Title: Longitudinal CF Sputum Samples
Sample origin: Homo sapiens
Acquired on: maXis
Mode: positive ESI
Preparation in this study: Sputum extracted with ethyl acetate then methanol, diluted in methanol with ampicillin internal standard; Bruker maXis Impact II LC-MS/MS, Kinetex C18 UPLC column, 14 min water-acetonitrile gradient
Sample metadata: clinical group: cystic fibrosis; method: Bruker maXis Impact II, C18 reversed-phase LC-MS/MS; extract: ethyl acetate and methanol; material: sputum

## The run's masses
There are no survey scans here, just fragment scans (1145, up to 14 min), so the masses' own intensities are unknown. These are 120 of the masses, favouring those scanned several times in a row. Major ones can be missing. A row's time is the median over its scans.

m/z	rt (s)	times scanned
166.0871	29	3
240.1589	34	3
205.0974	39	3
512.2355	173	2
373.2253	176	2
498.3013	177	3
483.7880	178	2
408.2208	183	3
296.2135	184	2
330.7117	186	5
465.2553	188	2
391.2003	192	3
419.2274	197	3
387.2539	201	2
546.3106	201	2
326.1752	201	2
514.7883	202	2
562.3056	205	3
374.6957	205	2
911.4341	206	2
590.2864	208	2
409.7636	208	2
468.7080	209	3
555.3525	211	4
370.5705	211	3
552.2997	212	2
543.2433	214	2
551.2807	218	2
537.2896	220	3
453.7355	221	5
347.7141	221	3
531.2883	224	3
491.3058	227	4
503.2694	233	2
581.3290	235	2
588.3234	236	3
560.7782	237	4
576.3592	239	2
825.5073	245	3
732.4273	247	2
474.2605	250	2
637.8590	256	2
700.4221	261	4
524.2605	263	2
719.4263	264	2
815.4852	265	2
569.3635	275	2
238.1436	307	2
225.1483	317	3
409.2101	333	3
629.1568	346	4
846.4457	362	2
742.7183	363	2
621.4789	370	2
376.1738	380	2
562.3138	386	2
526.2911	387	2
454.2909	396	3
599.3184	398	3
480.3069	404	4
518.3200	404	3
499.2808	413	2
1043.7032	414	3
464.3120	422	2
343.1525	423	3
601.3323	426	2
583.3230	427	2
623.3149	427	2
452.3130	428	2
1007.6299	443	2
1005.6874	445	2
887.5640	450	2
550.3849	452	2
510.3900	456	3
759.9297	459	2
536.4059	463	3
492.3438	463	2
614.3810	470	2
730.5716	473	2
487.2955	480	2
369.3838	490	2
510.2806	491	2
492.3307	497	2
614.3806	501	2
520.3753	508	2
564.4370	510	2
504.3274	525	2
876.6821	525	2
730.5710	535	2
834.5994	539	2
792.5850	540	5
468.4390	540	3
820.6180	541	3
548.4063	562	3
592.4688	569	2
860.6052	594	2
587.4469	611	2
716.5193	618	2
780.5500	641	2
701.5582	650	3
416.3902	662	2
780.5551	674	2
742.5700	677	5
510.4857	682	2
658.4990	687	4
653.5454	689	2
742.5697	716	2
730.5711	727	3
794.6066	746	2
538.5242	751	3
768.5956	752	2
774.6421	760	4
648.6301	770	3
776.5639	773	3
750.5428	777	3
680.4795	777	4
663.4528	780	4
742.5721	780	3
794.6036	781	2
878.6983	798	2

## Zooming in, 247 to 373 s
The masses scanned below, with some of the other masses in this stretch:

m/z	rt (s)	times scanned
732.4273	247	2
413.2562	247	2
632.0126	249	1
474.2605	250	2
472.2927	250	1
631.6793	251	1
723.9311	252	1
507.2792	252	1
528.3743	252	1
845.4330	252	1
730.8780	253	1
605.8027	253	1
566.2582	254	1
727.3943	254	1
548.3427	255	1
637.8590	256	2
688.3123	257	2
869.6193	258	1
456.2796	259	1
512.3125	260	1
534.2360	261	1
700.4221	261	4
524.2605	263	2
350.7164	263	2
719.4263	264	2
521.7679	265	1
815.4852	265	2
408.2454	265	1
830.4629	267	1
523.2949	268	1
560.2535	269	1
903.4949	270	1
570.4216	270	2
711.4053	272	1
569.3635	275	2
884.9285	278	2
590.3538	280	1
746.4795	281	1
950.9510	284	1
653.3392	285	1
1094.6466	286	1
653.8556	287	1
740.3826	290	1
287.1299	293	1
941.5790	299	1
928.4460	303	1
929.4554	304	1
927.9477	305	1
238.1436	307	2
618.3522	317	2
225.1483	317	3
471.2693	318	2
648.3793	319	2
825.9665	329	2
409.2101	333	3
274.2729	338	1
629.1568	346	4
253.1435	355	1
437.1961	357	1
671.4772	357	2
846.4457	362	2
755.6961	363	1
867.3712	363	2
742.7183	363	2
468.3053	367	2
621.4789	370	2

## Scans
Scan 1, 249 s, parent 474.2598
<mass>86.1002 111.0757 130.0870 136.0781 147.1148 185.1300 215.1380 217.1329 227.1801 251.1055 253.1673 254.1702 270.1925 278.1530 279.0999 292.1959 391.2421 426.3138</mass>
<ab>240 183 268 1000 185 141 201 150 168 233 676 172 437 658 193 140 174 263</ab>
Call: Fragments with one fitting formula: 130.0870 C6H12NO2+.

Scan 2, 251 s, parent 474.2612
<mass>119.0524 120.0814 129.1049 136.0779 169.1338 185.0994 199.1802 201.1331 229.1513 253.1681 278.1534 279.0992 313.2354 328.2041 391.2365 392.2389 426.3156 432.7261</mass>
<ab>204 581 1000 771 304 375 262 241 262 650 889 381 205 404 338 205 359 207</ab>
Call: Losses from the precursor: C6H10O4 to 328.2041. Fragments with one fitting formula: 120.0814 C8H10N+. Often a marker: 120.0814 (phenylalanine immonium); isomers are possible.

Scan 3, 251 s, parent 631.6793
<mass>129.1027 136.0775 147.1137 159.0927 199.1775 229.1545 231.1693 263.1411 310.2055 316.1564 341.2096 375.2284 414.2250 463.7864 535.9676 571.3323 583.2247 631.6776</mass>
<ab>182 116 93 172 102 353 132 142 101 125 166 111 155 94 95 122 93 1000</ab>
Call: Fragments with one fitting formula: 129.1027 C6H13N2O+.

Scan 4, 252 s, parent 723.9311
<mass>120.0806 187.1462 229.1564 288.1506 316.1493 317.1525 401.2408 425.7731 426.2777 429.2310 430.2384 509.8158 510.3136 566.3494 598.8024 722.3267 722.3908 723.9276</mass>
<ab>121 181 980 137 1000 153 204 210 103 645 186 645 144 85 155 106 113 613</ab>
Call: Fragments with one fitting formula: 120.0806 C8H10N+.

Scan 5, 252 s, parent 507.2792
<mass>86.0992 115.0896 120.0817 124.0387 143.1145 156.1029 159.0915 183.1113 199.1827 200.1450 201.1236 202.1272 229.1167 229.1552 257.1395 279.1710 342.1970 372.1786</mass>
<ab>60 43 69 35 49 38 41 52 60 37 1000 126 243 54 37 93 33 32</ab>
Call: Likely formula C25H38N4O7 ([M+H]+, ion C25H39N4O7+).
Peak formulas, by exact mass:
  279.1710: C15H23N2O3+
  229.1552: C11H21N2O3+
  229.1167: C10H17N2O4+
  201.1236: C9H17N2O3+
  183.1113: C9H15N2O2+
  159.0915: C10H11N2+
  120.0817: C8H10N+
Candidates for C25H38N4O7 [M+H]+, with the chance of each:
  CC(C)CC(NC(=O)C(NC(=O)C(N)CCC(=O)O)C(C)C)C(=O)NC(Cc1ccccc1)C(=O)O: 0.21
  CCC(C)C(NC(=O)C(NC(=O)C(N)CCC(=O)O)C(C)C)C(=O)NC(Cc1ccccc1)C(=O)O (in silico): 0.03
  none of these: 0.76

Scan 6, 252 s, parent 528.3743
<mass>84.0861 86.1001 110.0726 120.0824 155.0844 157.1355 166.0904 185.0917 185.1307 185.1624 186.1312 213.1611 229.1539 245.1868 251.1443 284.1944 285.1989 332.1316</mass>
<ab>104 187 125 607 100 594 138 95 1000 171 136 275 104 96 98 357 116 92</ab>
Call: Best ion formula, uncertain: C26H50N5O6+. A better scan would help confirm this.

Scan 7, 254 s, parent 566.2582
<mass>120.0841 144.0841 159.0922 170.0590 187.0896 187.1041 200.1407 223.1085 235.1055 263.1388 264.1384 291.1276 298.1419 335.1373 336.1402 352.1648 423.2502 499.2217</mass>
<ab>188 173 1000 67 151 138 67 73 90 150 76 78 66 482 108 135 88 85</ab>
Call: Best ion formula, uncertain: C29H36N5O7+.
Peak formulas, by exact mass:
  352.1648: C20H22N3O3+
  335.1373: C20H19N2O3+
  298.1419: C18H20NO3+
  291.1276: C10H19N4O6+
  264.1384: C18H18NO+
  263.1388: C14H19N2O3+
  223.1085: C11H15N2O3+
  170.0590: C11H8NO+
  159.0922: C10H11N2+
Candidates for C29H35N5O7 [M+H]+, with the chance of each:
  CC(C)C(NC(=O)C(Cc1c[nH]c2ccccc12)NC(=O)C(N)Cc1ccccc1)C(=O)NC(CC(=O)O)C(=O)O: 0.19
  none of these: 0.81

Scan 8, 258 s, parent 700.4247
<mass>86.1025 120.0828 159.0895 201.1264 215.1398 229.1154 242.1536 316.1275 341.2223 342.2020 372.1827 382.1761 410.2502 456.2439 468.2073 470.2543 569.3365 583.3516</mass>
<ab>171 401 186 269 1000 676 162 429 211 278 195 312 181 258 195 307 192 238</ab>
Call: Likely formula C32H57N7O10 ([M+H]+, ion C32H58N7O10+). A better scan would help confirm this.
Peak formulas, by exact mass:
  470.2543: C16H36N7O9+
  456.2439: C20H34N5O7+
  341.2223: C21H29N2O2+
  242.1536: C16H20NO+
  229.1154: C5H17N4O6+
  215.1398: C10H19N2O3+
  201.1264: C14H17O+

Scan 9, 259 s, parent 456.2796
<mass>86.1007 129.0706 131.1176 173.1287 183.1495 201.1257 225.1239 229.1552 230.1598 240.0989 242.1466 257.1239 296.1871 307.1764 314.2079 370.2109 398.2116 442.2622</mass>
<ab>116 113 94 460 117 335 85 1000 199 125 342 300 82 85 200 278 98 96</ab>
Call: Fragments with one fitting formula: 129.0706 C10H9+.

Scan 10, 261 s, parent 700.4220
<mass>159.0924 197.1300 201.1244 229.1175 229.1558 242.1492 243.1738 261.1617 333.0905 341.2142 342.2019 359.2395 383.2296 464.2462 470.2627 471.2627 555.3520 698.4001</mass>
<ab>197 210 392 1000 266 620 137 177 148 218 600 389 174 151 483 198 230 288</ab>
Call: Ion formula C32H58N7O10+; adduct and structure open. Likely class: Carboxylic acids and derivatives. A better scan would help confirm this.
Peak formulas, by exact mass:
  471.2627: C18H39N4O10+
  470.2627: C21H36N5O7+
  261.1617: C20H21+
  243.1738: C17H23O+
  242.1492: C11H20N3O3+
  229.1558: C11H21N2O3+
  201.1244: C9H17N2O3+
  159.0924: C10H11N2+

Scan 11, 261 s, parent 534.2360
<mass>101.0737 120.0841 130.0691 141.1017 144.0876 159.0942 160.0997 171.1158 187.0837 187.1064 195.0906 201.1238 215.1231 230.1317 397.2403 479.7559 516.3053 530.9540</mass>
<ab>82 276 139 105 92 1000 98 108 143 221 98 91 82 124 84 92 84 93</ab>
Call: Best ion formula, uncertain: C28H32N5O6+. A better scan would help confirm this. Much of the strong signal is not assigned to this ion.

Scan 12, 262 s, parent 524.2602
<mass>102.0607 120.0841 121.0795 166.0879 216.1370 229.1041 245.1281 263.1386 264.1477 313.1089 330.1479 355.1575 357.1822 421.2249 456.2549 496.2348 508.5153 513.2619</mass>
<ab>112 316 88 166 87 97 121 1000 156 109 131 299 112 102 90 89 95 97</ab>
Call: Best ion formula, uncertain: C30H38NO7+. A better scan would help confirm this.

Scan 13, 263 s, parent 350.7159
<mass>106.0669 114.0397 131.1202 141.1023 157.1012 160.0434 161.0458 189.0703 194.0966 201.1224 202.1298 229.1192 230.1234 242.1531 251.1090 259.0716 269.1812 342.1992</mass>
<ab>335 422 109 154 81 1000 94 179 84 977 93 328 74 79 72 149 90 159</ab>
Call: Not annotated.

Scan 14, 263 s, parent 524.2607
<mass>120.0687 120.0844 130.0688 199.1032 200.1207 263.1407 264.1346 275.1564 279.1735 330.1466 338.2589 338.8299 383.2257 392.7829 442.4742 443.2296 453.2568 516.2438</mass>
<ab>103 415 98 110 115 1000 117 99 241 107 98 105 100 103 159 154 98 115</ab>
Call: Best ion formula, uncertain: C30H38NO7+. A better scan would help confirm this.
Peak formulas, by exact mass:
  330.1466: C22H20NO2+
  279.1735: C20H23O+
  263.1407: C19H19O+
Candidates for C30H37NO7 [M+H]+, with the chance of each:
  Curtachalasin G, C=C1C(O)C2=CC3CC(C)C(O)(C(C)=O)C(O)C3C(OC(C)=O)C23C(=O)NC(Cc2ccccc2)C3C1C: 0.24
  none of these: 0.76

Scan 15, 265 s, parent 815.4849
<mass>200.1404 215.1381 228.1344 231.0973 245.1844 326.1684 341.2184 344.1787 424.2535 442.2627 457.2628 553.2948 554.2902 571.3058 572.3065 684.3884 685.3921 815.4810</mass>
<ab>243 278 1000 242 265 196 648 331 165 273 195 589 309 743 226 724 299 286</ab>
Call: Best ion formula, uncertain: C37H67N8O12+.
Peak formulas, by exact mass:
  815.4810: precursor
  228.1344: C10H18N3O3+
  215.1381: C10H19N2O3+

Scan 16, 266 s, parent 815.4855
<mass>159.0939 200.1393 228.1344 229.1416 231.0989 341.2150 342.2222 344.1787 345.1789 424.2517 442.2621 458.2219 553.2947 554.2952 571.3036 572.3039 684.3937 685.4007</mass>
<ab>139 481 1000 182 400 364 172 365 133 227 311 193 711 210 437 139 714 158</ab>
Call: Best ion formula, uncertain: C37H67N8O12+.
Peak formulas, by exact mass:
  231.0989: C10H11N6O+
  228.1344: C10H18N3O3+
  200.1393: C9H18N3O2+

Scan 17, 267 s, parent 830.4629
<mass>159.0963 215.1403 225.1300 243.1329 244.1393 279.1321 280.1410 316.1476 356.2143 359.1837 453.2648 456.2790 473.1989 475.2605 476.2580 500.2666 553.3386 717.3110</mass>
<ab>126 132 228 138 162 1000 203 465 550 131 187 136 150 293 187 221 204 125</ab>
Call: Best ion formula, uncertain: C41H64N7O11+.
Peak formulas, by exact mass:
  279.1321: C14H19N2O4+
  244.1393: C9H18N5O3+

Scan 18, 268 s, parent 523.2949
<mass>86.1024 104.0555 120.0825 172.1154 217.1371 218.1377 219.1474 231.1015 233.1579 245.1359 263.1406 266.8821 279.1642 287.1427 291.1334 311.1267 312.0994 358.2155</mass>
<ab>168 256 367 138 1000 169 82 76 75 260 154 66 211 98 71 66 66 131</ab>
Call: Best ion formula, uncertain: C26H43N4O5S+.
Peak formulas, by exact mass:
  312.0994: C13H18N3O4S+
  291.1334: C15H19N2O4+
  233.1579: C12H25O2S+
  231.1015: C14H15O3+
  219.1474: C13H19N2O+
  217.1371: C10H21N2OS+
  172.1154: C9H18NS+

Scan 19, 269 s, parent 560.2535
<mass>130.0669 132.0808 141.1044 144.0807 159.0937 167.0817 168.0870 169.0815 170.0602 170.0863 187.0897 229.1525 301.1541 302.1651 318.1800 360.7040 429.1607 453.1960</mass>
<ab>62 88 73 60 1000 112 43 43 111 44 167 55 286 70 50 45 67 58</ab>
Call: Best ion formula, uncertain: C27H38N5O6S+. A better scan would help confirm this.
Peak formulas, by exact mass:
  453.1960: C24H29N4O3S+
  318.1800: C17H24N3O3+
  187.0897: C8H15N2OS+
  169.0815: C4H13N2O5+
  167.0817: C8H11N2O2+
  159.0937: C7H15N2S+
  144.0807: C10H10N+
  132.0808: C9H10N+
  130.0669: C6H12NS+

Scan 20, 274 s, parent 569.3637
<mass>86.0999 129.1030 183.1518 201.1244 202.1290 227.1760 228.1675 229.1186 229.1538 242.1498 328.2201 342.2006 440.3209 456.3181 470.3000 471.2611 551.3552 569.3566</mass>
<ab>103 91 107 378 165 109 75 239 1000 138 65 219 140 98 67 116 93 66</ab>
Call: Best ion formula, uncertain: C27H49N6O7+. A better scan would help confirm this.
Peak formulas, by exact mass:
  551.3552: C27H47N6O6+
  456.3181: C22H42N5O5+
  440.3209: C22H42N5O4+
  342.2006: C16H28N3O5+
  242.1498: C11H20N3O3+
  229.1538: C11H21N2O3+
  227.1760: C12H23N2O2+
  201.1244: C9H17N2O3+
  129.1030: C6H13N2O+

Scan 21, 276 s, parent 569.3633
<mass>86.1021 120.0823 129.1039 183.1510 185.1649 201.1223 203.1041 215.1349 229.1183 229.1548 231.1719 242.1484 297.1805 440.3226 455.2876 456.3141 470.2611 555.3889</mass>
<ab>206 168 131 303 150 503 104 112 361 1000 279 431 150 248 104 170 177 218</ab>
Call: Best ion formula, uncertain: C27H49N6O7+. A better scan would help confirm this.
Peak formulas, by exact mass:
  470.2611: C21H36N5O7+
  456.3141: C22H42N5O5+
  440.3226: C22H42N5O4+
  242.1484: C11H20N3O3+
  229.1548: C11H21N2O3+
  203.1041: C9H11N6+
  201.1223: C9H17N2O3+
  185.1649: C10H21N2O+

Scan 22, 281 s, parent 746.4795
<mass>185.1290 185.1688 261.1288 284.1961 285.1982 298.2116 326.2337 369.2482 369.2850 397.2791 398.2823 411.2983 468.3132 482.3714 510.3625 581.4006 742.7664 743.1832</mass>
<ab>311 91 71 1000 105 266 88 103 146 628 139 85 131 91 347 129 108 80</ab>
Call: Likely formula C38H63N7O8 ([M+H]+, ion C38H64N7O8+).
Peak formulas, by exact mass:
  369.2850: C19H37N4O3+
  298.2116: C15H28N3O3+
  284.1961: C14H26N3O3+
  185.1290: C9H17N2O2+

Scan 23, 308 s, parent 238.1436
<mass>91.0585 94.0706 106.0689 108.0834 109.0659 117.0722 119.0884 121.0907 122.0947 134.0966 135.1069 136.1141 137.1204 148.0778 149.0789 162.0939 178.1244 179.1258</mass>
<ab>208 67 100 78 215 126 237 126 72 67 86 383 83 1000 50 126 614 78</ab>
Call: Best ion formula, uncertain: C13H20NO3+. A better scan would help confirm this. Much of the strong signal is not assigned to this ion.

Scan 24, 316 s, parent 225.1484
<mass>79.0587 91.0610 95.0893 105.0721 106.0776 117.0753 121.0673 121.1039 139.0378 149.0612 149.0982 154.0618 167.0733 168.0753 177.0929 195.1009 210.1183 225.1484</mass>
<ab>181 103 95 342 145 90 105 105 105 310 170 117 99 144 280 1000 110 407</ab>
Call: Best ion formula, uncertain: C13H21O3+. Much of the strong signal is not assigned to this ion.

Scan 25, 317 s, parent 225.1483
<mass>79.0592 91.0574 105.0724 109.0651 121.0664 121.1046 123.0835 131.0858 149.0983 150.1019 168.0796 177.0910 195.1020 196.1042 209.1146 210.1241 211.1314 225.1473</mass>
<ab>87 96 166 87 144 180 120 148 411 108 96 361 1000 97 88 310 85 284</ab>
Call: Best ion formula, uncertain: C13H21O3+.
Peak formulas, by exact mass:
  225.1473: precursor
  211.1314: C12H19O3+
  195.1020: C11H15O3+
  177.0910: C11H13O2+
  131.0858: C10H11+
  109.0651: C7H9O+

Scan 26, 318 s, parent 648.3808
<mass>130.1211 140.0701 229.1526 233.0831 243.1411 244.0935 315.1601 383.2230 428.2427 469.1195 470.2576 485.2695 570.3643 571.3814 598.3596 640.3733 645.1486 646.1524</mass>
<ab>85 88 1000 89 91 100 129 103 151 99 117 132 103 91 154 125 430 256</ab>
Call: No annotation.

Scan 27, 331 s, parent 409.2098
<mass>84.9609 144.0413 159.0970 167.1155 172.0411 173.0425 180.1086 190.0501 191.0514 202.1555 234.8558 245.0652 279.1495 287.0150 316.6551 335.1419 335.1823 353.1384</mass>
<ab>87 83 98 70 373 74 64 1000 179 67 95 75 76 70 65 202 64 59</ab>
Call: Likely formula C24H28N2O4 ([M+H]+, ion C24H29N2O4+). A better scan would help confirm this.
Peak formulas, by exact mass:
  279.1495: C18H19N2O+
  190.0501: C10H8NO3+

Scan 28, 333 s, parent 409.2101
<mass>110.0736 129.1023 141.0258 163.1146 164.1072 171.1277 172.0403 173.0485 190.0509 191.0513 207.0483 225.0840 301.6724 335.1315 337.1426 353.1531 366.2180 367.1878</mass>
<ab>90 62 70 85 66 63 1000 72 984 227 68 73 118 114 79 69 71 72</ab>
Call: Best ion formula, uncertain: C24H29N2O4+. A better scan would help confirm this.

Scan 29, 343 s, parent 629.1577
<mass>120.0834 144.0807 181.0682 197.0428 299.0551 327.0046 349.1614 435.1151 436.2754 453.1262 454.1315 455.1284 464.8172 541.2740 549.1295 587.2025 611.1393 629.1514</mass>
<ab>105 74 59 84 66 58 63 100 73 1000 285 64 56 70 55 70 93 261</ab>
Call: Losses from the precursor: C6H8O6 to 453.1262. Fragments with one fitting formula: 144.0807 C10H10N+.

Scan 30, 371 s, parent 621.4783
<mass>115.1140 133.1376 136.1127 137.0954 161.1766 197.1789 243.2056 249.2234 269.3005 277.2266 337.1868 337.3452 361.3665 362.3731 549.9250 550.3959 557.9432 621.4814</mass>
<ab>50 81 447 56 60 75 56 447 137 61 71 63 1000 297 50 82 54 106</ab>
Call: Fragments with one fitting formula: 161.1766 C7H21N4+, 136.1127 C9H14N+.

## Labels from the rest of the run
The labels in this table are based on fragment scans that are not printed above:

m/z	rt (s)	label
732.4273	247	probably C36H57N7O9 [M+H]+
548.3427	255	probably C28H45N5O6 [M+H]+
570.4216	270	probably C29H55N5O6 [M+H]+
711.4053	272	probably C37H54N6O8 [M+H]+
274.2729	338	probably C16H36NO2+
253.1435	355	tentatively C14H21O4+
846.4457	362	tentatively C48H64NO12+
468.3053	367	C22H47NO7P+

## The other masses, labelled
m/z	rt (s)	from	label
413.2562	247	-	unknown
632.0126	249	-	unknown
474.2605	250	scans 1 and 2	unknown
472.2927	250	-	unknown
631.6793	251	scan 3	unknown
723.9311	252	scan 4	unknown
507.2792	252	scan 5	probably C25H38N4O7 [M+H]+
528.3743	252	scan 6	tentatively C26H50N5O6+
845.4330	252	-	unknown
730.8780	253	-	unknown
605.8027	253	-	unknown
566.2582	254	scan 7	tentatively C29H36N5O7+
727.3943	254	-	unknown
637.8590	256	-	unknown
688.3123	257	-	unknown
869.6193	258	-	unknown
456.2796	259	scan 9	unknown
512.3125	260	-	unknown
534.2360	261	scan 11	tentatively C28H32N5O6+ (the spectrum may be mixed)
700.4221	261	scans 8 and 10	probably C32H57N7O10 [M+H]+
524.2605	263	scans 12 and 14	tentatively C30H38NO7+
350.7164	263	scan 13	unknown
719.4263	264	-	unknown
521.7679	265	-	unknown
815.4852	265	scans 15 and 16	tentatively C37H67N8O12+
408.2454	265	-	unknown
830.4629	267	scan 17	tentatively C41H64N7O11+
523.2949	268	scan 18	tentatively C26H43N4O5S+
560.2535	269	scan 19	tentatively C27H38N5O6S+
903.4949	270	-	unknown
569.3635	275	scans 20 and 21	tentatively C27H49N6O7+
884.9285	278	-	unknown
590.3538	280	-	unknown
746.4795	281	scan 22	probably C38H63N7O8 [M+H]+
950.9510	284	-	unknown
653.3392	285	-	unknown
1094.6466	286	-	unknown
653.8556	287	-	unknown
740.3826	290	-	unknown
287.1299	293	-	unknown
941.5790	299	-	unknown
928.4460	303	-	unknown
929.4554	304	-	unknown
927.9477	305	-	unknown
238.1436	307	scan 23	tentatively C13H20NO3+ (the spectrum may be mixed)
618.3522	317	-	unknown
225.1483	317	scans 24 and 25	tentatively C13H21O3+ (the spectrum may be mixed)
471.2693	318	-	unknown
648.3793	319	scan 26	unknown
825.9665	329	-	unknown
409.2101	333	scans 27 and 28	probably C24H28N2O4 [M+H]+
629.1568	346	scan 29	unknown
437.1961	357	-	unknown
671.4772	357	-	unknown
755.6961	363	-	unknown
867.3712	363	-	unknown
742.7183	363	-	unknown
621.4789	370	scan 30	unknown